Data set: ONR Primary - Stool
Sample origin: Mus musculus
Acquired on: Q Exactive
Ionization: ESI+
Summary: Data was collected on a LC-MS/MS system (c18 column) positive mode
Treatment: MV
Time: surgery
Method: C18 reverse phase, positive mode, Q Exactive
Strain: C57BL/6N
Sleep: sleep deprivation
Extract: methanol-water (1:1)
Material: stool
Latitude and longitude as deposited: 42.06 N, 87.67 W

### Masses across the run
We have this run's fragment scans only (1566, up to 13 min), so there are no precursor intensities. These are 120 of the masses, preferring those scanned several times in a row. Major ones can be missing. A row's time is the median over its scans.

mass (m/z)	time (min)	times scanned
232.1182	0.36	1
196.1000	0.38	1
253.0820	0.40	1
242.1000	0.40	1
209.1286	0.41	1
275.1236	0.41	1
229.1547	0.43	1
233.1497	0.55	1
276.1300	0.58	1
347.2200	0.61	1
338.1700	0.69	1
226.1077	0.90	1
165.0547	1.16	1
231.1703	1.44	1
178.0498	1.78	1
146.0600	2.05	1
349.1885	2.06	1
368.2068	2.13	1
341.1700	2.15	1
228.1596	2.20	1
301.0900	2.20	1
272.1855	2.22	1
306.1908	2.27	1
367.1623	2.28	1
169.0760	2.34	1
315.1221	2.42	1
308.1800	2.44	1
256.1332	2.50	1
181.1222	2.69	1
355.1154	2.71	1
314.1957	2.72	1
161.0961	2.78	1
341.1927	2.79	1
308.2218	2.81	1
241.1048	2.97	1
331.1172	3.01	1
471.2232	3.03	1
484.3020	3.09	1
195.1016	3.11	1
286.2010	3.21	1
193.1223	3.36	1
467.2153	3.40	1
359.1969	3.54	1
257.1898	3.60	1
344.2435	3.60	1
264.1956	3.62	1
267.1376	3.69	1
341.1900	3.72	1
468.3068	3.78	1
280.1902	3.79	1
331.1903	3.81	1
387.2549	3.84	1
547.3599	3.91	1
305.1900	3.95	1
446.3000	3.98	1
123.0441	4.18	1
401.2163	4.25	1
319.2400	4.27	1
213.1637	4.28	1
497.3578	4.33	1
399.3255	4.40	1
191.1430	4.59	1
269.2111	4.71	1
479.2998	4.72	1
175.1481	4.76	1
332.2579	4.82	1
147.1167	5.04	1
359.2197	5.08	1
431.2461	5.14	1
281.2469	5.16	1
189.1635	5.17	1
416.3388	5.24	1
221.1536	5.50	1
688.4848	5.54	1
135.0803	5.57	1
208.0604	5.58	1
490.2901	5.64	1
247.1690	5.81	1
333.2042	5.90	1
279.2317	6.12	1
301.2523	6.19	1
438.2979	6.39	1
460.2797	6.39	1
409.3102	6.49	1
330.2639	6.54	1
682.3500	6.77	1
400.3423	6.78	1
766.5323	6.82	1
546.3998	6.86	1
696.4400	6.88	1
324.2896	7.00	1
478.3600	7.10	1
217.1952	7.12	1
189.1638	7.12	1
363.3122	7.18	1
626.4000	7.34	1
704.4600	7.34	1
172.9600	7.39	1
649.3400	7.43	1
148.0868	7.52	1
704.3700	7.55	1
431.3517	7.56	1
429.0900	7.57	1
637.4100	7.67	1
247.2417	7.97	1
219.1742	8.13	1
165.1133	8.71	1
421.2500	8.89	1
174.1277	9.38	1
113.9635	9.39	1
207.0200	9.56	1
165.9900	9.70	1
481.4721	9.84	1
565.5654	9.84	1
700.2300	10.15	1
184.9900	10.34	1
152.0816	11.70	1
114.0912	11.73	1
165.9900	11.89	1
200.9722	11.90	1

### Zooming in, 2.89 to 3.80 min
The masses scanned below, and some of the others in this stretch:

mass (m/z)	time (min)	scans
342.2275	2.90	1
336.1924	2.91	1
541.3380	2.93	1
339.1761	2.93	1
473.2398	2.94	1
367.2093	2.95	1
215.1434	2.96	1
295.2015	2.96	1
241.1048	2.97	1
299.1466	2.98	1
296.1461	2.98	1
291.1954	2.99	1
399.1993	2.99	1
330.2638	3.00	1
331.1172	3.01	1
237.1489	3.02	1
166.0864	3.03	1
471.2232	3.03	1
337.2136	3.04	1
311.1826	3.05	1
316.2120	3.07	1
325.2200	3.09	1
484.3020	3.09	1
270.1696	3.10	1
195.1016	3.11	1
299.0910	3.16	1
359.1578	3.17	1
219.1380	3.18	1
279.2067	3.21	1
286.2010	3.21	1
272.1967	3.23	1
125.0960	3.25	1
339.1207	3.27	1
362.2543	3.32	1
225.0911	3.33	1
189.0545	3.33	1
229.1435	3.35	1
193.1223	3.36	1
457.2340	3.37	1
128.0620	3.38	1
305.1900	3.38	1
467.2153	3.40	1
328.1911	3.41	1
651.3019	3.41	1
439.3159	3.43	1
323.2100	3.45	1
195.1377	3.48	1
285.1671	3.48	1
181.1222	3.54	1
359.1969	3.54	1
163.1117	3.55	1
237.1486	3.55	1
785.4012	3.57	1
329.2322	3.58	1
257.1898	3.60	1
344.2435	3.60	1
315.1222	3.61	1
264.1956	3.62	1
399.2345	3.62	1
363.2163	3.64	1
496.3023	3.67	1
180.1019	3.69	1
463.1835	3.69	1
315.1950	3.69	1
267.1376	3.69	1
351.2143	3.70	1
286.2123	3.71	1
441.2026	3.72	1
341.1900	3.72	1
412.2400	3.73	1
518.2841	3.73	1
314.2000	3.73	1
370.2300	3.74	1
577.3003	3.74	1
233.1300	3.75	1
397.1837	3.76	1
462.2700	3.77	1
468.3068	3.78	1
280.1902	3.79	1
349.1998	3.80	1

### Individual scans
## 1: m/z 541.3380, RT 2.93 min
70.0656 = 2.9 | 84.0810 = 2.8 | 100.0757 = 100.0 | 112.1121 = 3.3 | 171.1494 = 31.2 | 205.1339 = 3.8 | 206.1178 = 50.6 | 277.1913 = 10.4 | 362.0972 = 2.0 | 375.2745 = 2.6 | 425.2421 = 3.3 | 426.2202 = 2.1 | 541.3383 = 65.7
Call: Ion C30H45N4O5+, likely [M+H]+ of C30H44N4O5; structure open. Confidence 0.83. Likely class: Phenols.
Peaks:
  m/z 541.3383 precursor
  m/z 277.1913 C16H25N2O2+
  m/z 206.1178 C12H16NO2+
  m/z 171.1494 C9H19N2O+
  m/z 100.0757 C5H10NO+
Possible structures for C30H44N4O5 [M+H]+ (probability):
  CC(=O)NCCCNCCCCN(CCCNC(=O)CCc1ccc(O)cc1)C(=O)CCc1ccc(O)cc1 (in silico): 20%
  other: 80%

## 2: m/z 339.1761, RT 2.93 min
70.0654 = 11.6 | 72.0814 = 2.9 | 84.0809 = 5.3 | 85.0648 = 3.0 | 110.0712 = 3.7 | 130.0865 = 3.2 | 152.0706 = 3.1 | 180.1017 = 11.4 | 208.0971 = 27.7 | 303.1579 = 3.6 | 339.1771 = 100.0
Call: Ranked ion formulas (unconfirmed): C13H27N2O8+ 0.65. If C13H27N2O8+: assigned ions: 208.0971 C11H14NO3+, 180.1017 C10H14NO2+, 152.0706 C8H10NO2+, 130.0865 C6H12NO2+, 85.0648 C5H9O+, 84.0809 C5H10N+, 72.0814 C4H10N+, 70.0654 C4H8N+.

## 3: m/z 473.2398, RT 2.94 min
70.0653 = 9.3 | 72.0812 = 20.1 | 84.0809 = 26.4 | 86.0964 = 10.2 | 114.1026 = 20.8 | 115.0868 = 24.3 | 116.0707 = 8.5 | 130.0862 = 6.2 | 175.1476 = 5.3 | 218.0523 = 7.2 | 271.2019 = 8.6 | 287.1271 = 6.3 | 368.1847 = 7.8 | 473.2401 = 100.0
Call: Ion C24H33N4O6+, likely [M+H]+ of C24H32N4O6; structure open. This scan alone may not settle the call. Confidence 0.72.
Peaks:
  m/z 473.2401 precursor
  m/z 287.1271 C17H19O4+
  m/z 271.2019 C14H27N2O3+
  m/z 175.1476 C13H19+
  m/z 130.0862 C6H12NO2+
  m/z 116.0707 C5H10NO2+
  m/z 115.0868 C5H11N2O+
  m/z 114.1026 C5H12N3+
  m/z 86.0964 C5H12N+
  m/z 84.0809 C5H10N+
  m/z 72.0812 C4H10N+
  m/z 70.0653 C4H8N+

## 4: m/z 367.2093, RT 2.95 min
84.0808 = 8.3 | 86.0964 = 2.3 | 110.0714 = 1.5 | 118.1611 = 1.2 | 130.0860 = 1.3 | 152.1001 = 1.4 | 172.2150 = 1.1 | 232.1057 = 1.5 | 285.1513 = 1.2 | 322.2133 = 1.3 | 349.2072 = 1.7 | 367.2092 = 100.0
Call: Fragments with one fitting formula: 110.0714 C5H8N3+, 86.0964 C5H12N+, 84.0808 C5H10N+.

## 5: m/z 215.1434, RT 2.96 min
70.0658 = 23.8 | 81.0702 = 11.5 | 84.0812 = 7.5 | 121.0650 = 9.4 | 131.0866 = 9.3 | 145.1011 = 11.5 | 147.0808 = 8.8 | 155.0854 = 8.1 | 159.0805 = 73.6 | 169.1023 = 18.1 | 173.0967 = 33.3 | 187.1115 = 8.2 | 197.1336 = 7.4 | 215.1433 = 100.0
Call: Mass differences fit C3H6 to 173.0967, C2H6O to 169.1023, C4H8 to 159.0805, C5H8 to 147.0808. Fragments with one fitting formula: 155.0854 C12H11+, 145.1011 C11H13+, 121.0650 C8H9O+, 81.0702 C6H9+.

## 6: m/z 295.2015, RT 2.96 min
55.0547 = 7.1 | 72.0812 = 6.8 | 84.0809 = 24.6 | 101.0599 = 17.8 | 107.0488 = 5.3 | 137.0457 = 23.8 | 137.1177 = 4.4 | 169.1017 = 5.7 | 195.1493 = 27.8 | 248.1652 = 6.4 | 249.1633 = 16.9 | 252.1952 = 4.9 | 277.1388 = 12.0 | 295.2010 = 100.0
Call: Ion formula probably C16H27N2O3+. Confidence 0.58.
Peaks:
  m/z 295.2010 precursor
  m/z 252.1952 C15H26NO2+ loss of HNCO
  m/z 248.1652 C15H22NO2+ loss of CH5NO
  m/z 195.1493 C11H19N2O+
  m/z 169.1017 C13H13+
  m/z 107.0488 C7H7O+
  m/z 101.0599 C5H9O2+
  m/z 84.0809 C5H10N+
  m/z 72.0812 C4H10N+
  m/z 55.0547 C4H7+

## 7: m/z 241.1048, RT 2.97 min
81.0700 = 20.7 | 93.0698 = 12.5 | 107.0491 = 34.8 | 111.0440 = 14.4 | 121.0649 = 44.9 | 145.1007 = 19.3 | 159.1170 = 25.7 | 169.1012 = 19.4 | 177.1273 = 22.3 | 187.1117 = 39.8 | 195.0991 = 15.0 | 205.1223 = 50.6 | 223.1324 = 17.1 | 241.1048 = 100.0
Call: Mass differences fit CH2O2 to 195.0991. Fragments with one fitting formula: 169.1012 C13H13+, 81.0700 C6H9+.

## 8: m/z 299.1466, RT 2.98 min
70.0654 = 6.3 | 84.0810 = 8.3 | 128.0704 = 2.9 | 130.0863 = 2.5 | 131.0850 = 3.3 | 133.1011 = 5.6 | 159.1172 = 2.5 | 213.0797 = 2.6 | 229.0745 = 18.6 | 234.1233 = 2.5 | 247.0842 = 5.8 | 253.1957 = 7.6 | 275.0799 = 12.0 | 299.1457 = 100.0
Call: Fragments with one fitting formula: 159.1172 C12H15+, 133.1011 C10H13+, 131.0850 C10H11+, 130.0863 C6H12NO2+, 84.0810 C5H10N+, 70.0654 C4H8N+.

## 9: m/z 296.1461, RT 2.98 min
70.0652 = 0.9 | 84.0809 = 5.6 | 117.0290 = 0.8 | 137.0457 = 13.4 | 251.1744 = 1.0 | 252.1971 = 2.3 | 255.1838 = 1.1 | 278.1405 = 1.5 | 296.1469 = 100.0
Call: Ion formula probably C19H22NS+. This scan alone may not settle the call.

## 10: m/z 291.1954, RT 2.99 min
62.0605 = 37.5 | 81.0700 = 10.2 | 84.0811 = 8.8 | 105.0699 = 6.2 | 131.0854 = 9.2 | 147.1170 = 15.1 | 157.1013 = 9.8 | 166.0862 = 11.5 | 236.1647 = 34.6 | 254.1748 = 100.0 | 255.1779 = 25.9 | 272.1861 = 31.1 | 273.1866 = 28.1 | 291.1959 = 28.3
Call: Ion formula probably C18H27O3+. Some main peaks are unassigned, so the spectrum may be mixed.

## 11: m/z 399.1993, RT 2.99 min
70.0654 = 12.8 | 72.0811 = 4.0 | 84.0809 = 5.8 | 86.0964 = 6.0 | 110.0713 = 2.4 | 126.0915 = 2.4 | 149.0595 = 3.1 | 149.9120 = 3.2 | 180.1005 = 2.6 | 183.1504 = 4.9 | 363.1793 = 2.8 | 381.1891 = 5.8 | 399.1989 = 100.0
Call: Ranked ion formulas (unconfirmed): C16H27N6O6+ 0.21. Mass differences fit H2O to 381.1891, 2 H2O to 363.1793. Fragments with one fitting formula: 126.0915 C7H12NO+, 110.0713 C5H8N3+, 86.0964 C5H12N+, 84.0809 C5H10N+, 72.0811 C4H10N+, 70.0654 C4H8N+.

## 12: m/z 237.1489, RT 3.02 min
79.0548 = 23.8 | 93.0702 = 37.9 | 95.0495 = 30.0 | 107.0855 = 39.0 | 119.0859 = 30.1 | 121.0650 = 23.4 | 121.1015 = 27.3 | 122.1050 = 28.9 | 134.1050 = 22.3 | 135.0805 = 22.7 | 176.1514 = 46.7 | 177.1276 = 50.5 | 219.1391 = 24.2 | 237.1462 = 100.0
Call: Mass differences fit H2O to 219.1391, C2H4O2 to 177.1276. Fragments with one fitting formula: 135.0805 C9H11O+, 121.1015 C9H13+, 121.0650 C8H9O+, 119.0859 C9H11+, 107.0855 C8H11+, 95.0495 C6H7O+, 93.0702 C7H9+, 79.0548 C6H7+.

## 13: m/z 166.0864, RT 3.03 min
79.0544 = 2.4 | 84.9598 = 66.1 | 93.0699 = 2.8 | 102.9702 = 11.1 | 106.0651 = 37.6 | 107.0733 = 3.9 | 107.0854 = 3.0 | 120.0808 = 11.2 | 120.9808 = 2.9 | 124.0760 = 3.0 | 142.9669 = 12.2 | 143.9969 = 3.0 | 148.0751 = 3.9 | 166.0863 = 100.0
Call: Ion C9H12NO2+, likely [M+H]+ of C9H11NO2; structure open.

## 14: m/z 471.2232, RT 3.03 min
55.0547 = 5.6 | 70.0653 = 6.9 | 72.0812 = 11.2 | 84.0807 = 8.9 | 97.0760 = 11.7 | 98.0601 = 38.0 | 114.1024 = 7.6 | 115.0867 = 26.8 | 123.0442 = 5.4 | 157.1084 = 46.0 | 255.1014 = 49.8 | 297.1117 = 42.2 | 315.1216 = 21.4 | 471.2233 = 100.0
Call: Ranked ion formulas (unconfirmed): C24H31N4O6+ 0.13. Fragments with one fitting formula: 157.1084 C6H13N4O+, 123.0442 C7H7O2+, 115.0867 C5H11N2O+, 114.1024 C5H12N3+, 98.0601 C5H8NO+, 97.0760 C5H9N2+, 84.0807 C5H10N+, 72.0812 C4H10N+, 70.0653 C4H8N+, 55.0547 C4H7+.

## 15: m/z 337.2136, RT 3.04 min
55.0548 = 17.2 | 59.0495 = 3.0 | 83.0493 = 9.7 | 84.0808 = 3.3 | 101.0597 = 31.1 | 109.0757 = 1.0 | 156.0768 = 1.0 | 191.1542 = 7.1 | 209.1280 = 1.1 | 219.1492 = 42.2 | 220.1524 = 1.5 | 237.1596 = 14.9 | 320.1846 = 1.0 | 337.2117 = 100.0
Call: Ion formula probably C18H29N2O4+. This scan alone may not settle the call. Confidence 0.66.
Peaks:
  m/z 337.2117 precursor
  m/z 237.1596 C13H21N2O2+
  m/z 219.1492 C13H19N2O+
  m/z 191.1542 C12H19N2+
  m/z 101.0597 C5H9O2+
  m/z 84.0808 C5H10N+
  m/z 83.0493 C5H7O+
  m/z 59.0495 C3H7O+
  m/z 55.0548 C4H7+

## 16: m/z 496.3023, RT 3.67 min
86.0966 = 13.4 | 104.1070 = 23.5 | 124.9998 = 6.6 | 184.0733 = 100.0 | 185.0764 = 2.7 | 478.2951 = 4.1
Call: [M+H]+ of PC 15:0, C23H46NO8P. Confidence 0.95.
Peaks:
  m/z 478.2951 C23H45NO7P+ loss of H2O
  m/z 184.0733 C5H15NO4P+
  m/z 124.9998 C2H6O4P+
  m/z 104.1070 C5H14NO+
  m/z 86.0966 C5H12N+

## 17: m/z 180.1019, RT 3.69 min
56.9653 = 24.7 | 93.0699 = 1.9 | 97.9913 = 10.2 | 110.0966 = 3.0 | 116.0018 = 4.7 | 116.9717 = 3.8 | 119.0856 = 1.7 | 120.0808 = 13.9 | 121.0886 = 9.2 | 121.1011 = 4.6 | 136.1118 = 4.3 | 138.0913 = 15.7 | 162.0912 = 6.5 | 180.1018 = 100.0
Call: The ion is C10H14NO2+. Confidence 0.99.
Peaks:
  m/z 180.1018 precursor
  m/z 162.0912 C10H12NO+ loss of H2O
  m/z 138.0913 C8H12NO+ loss of C2H2O
  m/z 136.1118 C9H14N+ loss of CO2
  m/z 121.1011 C9H13+ loss of CHNO2
  m/z 121.0886 C8H11N+•
  m/z 120.0808 C8H10N+ loss of C2H4O2
  m/z 119.0856 C9H11+ loss of CH3NO2
  m/z 110.0966 C7H12N+ loss of C3H2O2
  m/z 93.0699 C7H9+ loss of C3H5NO2

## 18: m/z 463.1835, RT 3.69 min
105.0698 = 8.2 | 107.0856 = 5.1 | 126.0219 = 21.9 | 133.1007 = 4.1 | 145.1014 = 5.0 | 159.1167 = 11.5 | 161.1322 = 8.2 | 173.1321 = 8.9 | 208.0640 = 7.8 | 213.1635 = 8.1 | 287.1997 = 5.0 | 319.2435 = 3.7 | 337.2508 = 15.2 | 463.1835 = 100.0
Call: [M+Na]+ of C24H28N2O6; best candidate, uncertain: Diferuloyl putrescine, COc1cc(C=CC(=O)NCCCCNC(=O)C=Cc2ccc(O)c(OC)c2)ccc1O. This ion alone may not settle the call. Confidence 0.70.
Peaks:
  m/z 463.1835 precursor
  m/z 213.1635 C16H21+
  m/z 208.0640 C13H8N2O+•
  m/z 173.1321 C13H17+
  m/z 161.1322 C12H17+
  m/z 159.1167 C12H15+
  m/z 145.1014 C11H13+
  m/z 133.1007 C10H13+
  m/z 107.0856 C8H11+
  m/z 105.0698 C8H9+

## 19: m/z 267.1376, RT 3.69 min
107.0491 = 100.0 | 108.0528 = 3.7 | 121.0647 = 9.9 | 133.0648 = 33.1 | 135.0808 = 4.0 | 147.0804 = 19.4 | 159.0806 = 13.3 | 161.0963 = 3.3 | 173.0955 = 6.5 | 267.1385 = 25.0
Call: Ion C18H19O2+, likely [M+H]+ of C18H18O2; structure open. Confidence 0.79.
Peaks:
  m/z 267.1385 precursor
  m/z 173.0955 C12H13O+ loss of C6H6O
  m/z 159.0806 C11H11O+
  m/z 147.0804 C10H11O+
  m/z 135.0808 C9H11O+
  m/z 133.0648 C9H9O+
  m/z 121.0647 C8H9O+
  m/z 107.0491 C7H7O+
Possible structures for C18H18O2 [M+H]+ (probability):
  4b,5,6,10b,11,12-hexahydrochrysene-2,8-diol, Oc1ccc2c(c1)CCC1c3ccc(O)cc3CCC21: 8%
  Oc1ccc2c(c1)CCC1(C2)Cc2ccc(O)cc2C1: 5%
  Oc1ccc2c(c1)CC1(CC2)Cc2ccc(O)cc2C1: 4%
  other: 83%

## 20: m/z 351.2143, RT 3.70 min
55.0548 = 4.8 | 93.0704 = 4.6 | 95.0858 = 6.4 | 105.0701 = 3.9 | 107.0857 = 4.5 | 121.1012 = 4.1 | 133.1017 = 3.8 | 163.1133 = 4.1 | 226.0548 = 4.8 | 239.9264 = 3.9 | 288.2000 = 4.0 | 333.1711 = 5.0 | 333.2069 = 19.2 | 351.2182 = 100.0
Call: Fragments with one fitting formula: 133.1017 C10H13+, 121.1012 C9H13+, 107.0857 C8H11+, 105.0701 C8H9+, 95.0858 C7H11+, 93.0704 C7H9+, 55.0548 C4H7+.

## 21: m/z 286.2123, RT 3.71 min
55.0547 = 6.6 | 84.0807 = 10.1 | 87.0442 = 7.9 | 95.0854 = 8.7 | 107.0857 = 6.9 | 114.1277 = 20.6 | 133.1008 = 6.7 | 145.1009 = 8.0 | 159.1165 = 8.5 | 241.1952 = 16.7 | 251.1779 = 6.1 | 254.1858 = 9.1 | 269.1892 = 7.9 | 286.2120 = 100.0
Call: Mass differences fit CH4O to 254.1858. Fragments with one fitting formula: 133.1008 C10H13+, 114.1277 C7H16N+, 107.0857 C8H11+, 95.0854 C7H11+, 87.0442 C4H7O2+, 84.0807 C5H10N+, 55.0547 C4H7+.

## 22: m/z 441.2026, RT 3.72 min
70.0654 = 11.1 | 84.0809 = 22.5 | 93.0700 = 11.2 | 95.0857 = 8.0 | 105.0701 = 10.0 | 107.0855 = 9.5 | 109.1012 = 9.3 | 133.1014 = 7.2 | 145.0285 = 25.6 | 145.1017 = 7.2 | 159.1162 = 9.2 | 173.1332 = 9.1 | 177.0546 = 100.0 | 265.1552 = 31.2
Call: Appears at about the same time as scan 18, and together they fit one molecule, C24H28N2O6, as [M+Na]+ there and [M+H]+ here. [M+H]+ of C24H28N2O6; best candidate, uncertain: Diferuloyl putrescine, COc1cc(C=CC(=O)NCCCCNC(=O)C=Cc2ccc(O)c(OC)c2)ccc1O. This scan alone may not settle the call. Confidence 0.65.
Peaks:
  m/z 265.1552 C14H21N2O3+
  m/z 177.0546 C10H9O3+
  m/z 173.1332 C13H17+
  m/z 159.1162 C12H15+
  m/z 145.1017 C11H13+
  m/z 145.0285 C9H5O2+
  m/z 133.1014 C10H13+
  m/z 109.1012 C8H13+
  m/z 107.0855 C8H11+
  m/z 105.0701 C8H9+
  m/z 95.0857 C7H11+
  m/z 93.0700 C7H9+
  m/z 84.0809 C5H10N+
  m/z 70.0654 C4H8N+
Possible structures for C24H28N2O6 [M+H]+ (probability):
  Diferuloyl putrescine, COc1cc(C=CC(=O)NCCCCNC(=O)C=Cc2ccc(O)c(OC)c2)ccc1O: 65%
  other: 35%

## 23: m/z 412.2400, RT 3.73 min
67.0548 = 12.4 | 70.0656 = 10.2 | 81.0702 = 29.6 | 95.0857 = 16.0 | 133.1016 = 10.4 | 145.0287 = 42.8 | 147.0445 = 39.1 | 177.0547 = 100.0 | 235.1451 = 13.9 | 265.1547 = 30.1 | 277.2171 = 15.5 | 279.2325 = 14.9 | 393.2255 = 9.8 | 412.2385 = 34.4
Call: Fragments with one fitting formula: 133.1016 C10H13+, 95.0857 C7H11+, 81.0702 C6H9+, 70.0656 C4H8N+, 67.0548 C5H7+.

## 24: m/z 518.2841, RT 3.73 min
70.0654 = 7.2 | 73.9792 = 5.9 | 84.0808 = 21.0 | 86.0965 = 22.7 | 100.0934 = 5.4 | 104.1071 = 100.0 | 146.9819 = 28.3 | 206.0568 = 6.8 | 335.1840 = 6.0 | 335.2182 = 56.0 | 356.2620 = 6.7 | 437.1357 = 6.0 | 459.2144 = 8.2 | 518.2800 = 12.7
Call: Comes out with scan 16, and together they fit one molecule, C23H46NO8P, as [M+H]+ there and [M+Na]+ here. The ion is then C23H46NNaO8P+.
Peaks:
  m/z 518.2800 precursor
  m/z 335.2182 C18H32NaO4+
  m/z 146.9819 C2H5NaO4P+
  m/z 104.1071 C5H14NO+
  m/z 86.0965 C5H12N+
  m/z 84.0808 C5H10N+
  m/z 70.0654 C4H8N+

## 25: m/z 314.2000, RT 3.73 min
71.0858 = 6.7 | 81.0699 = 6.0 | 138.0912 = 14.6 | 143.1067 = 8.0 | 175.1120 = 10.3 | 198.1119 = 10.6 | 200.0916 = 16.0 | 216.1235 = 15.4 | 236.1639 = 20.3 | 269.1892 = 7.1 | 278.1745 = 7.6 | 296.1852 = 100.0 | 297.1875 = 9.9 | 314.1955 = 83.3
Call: Fragments with one fitting formula: 138.0912 C8H12NO+, 81.0699 C6H9+, 71.0858 C5H11+.

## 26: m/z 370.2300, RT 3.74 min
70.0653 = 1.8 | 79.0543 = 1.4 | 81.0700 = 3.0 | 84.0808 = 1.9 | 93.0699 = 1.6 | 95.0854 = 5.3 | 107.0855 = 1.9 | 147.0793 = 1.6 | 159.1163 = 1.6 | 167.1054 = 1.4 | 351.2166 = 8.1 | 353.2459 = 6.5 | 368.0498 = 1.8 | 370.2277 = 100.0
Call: Fragments with one fitting formula: 159.1163 C12H15+, 107.0855 C8H11+, 95.0854 C7H11+, 93.0699 C7H9+, 84.0808 C5H10N+, 81.0700 C6H9+, 79.0543 C6H7+, 70.0653 C4H8N+.

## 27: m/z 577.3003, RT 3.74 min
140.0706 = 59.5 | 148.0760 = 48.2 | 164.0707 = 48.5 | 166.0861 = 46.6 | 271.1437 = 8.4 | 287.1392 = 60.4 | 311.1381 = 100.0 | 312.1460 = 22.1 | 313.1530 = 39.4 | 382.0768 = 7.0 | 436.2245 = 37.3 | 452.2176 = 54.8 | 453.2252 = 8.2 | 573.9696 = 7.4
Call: Ion formula probably C32H41N4O6+. Confidence 0.58.
Peaks:
  m/z 452.2176 C25H30N3O5+
  m/z 313.1530 C15H23NO6+•
  m/z 312.1460 C18H20N2O3+•
  m/z 311.1381 C18H19N2O3+
  m/z 287.1392 C16H19N2O3+
  m/z 271.1437 C16H19N2O2+
  m/z 166.0861 C9H12NO2+
  m/z 164.0707 C9H10NO2+
  m/z 148.0760 C9H10NO+
  m/z 140.0706 C7H10NO2+

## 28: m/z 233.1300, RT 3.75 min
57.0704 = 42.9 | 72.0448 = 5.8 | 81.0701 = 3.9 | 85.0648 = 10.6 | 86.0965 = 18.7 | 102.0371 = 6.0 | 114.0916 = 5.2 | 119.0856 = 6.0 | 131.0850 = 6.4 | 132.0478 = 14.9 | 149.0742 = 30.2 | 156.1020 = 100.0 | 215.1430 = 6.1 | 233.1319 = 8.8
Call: Fragments with one fitting formula: 156.1020 C8H14NO2+, 131.0850 C10H11+, 119.0856 C9H11+, 114.0916 C6H12NO+, 86.0965 C5H12N+, 85.0648 C5H9O+, 72.0448 C3H6NO+, 57.0704 C4H9+.

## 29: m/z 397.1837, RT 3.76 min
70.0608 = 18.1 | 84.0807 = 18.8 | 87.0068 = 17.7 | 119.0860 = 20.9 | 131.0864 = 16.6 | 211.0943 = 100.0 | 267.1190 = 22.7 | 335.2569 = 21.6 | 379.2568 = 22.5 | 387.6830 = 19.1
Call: Fragments with one fitting formula: 119.0860 C9H11+, 84.0807 C5H10N+.

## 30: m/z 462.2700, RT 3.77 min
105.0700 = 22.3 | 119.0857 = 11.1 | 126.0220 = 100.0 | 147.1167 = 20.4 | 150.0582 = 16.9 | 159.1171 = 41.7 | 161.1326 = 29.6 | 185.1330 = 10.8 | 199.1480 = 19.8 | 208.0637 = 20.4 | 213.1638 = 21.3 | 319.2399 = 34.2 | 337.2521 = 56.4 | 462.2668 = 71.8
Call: Ion formula probably C26H40NO4S+. Confidence 0.64.
Peaks:
  m/z 462.2668 precursor
  m/z 337.2521 C24H33O+
  m/z 213.1638 C16H21+
  m/z 208.0637 C7H14NO4S+
  m/z 199.1480 C15H19+
  m/z 185.1330 C14H17+
  m/z 161.1326 C12H17+
  m/z 159.1171 C12H15+
  m/z 150.0582 C5H12NO2S+
  m/z 147.1167 C11H15+
  m/z 126.0220 C2H8NO3S+
  m/z 119.0857 C9H11+
  m/z 105.0700 C8H9+

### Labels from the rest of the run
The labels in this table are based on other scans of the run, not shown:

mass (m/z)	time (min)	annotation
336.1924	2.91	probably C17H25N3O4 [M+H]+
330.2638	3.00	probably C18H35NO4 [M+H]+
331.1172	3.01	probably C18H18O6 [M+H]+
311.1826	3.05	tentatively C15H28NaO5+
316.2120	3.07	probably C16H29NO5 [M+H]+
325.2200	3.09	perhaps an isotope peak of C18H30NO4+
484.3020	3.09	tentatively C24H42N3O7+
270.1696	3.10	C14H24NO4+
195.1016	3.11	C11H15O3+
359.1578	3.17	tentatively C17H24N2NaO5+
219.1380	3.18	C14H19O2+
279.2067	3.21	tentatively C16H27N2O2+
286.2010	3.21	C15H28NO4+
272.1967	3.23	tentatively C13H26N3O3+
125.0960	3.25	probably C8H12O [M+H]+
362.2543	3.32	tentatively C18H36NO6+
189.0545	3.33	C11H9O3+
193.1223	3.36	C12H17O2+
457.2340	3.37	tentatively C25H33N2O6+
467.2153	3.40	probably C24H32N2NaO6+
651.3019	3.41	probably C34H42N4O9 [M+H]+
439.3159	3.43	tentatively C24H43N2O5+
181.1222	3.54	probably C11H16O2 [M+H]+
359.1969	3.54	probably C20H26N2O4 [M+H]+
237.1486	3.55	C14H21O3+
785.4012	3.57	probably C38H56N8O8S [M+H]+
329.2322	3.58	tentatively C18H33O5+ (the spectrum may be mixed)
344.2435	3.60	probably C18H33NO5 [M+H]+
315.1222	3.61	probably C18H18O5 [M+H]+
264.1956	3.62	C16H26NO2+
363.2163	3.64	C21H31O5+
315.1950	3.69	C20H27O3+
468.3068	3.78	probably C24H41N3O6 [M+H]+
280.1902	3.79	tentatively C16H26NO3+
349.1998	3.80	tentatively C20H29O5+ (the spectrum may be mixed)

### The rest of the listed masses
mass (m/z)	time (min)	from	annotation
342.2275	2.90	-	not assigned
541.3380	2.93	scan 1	probably C30H44N4O5 [M+H]+
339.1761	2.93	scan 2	not assigned
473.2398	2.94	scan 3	probably C24H32N4O6 [M+H]+
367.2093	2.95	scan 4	not assigned
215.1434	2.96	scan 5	not assigned
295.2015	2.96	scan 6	tentatively C16H27N2O3+
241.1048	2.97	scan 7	not assigned
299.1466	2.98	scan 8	not assigned
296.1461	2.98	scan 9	tentatively C19H22NS+
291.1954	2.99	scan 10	tentatively C18H27O3+ (the spectrum may be mixed)
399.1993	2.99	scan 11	not assigned
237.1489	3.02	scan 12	not assigned
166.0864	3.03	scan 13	probably C9H11NO2 [M+H]+
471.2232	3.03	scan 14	not assigned
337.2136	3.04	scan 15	tentatively C18H29N2O4+
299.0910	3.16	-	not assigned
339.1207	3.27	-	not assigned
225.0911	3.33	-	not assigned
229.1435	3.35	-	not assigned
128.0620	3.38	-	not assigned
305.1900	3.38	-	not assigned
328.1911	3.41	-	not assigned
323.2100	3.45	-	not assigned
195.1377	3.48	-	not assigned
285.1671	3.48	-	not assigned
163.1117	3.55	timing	probably [M+H-H2O]+ of the molecule that gives 181.1222 (C11H16O2)
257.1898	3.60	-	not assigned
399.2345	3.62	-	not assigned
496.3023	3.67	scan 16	PC 15:0, C23H46NO8P [M+H]+
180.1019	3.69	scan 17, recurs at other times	C10H14NO2+ (perhaps background, or a peak's tail)
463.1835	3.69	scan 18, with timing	probably [M+Na]+ of the molecule that gives 441.2026 (tentatively Diferuloyl putrescine)
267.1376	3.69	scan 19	probably C18H18O2 [M+H]+
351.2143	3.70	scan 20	not assigned
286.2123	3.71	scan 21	not assigned
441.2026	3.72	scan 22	tentatively Diferuloyl putrescine, C24H28N2O6 [M+H]+
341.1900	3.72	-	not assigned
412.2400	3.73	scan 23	not assigned
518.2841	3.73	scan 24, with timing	probably [M+Na]+ of the molecule that gives 496.3023 (PC 15:0)
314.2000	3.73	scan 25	not assigned
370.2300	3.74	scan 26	not assigned
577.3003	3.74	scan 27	tentatively C32H41N4O6+
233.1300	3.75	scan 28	not assigned
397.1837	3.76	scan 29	not assigned
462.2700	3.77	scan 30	tentatively C26H40NO4S+

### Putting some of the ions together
- At 3.54 min, 2 masses probably come from one molecule, C11H16O2: 181.1222 [M+H]+ and 163.1117 [M+H-H2O]+.
- At 3.67 min, 2 masses probably come from one molecule, PC 15:0 (C23H46NO8P): 496.3023 [M+H]+ and 518.2841 [M+Na]+.
- At 3.72 min, 2 masses probably come from one molecule, tentatively Diferuloyl putrescine (C24H28N2O6): 441.2026 [M+H]+ and 463.1835 [M+Na]+.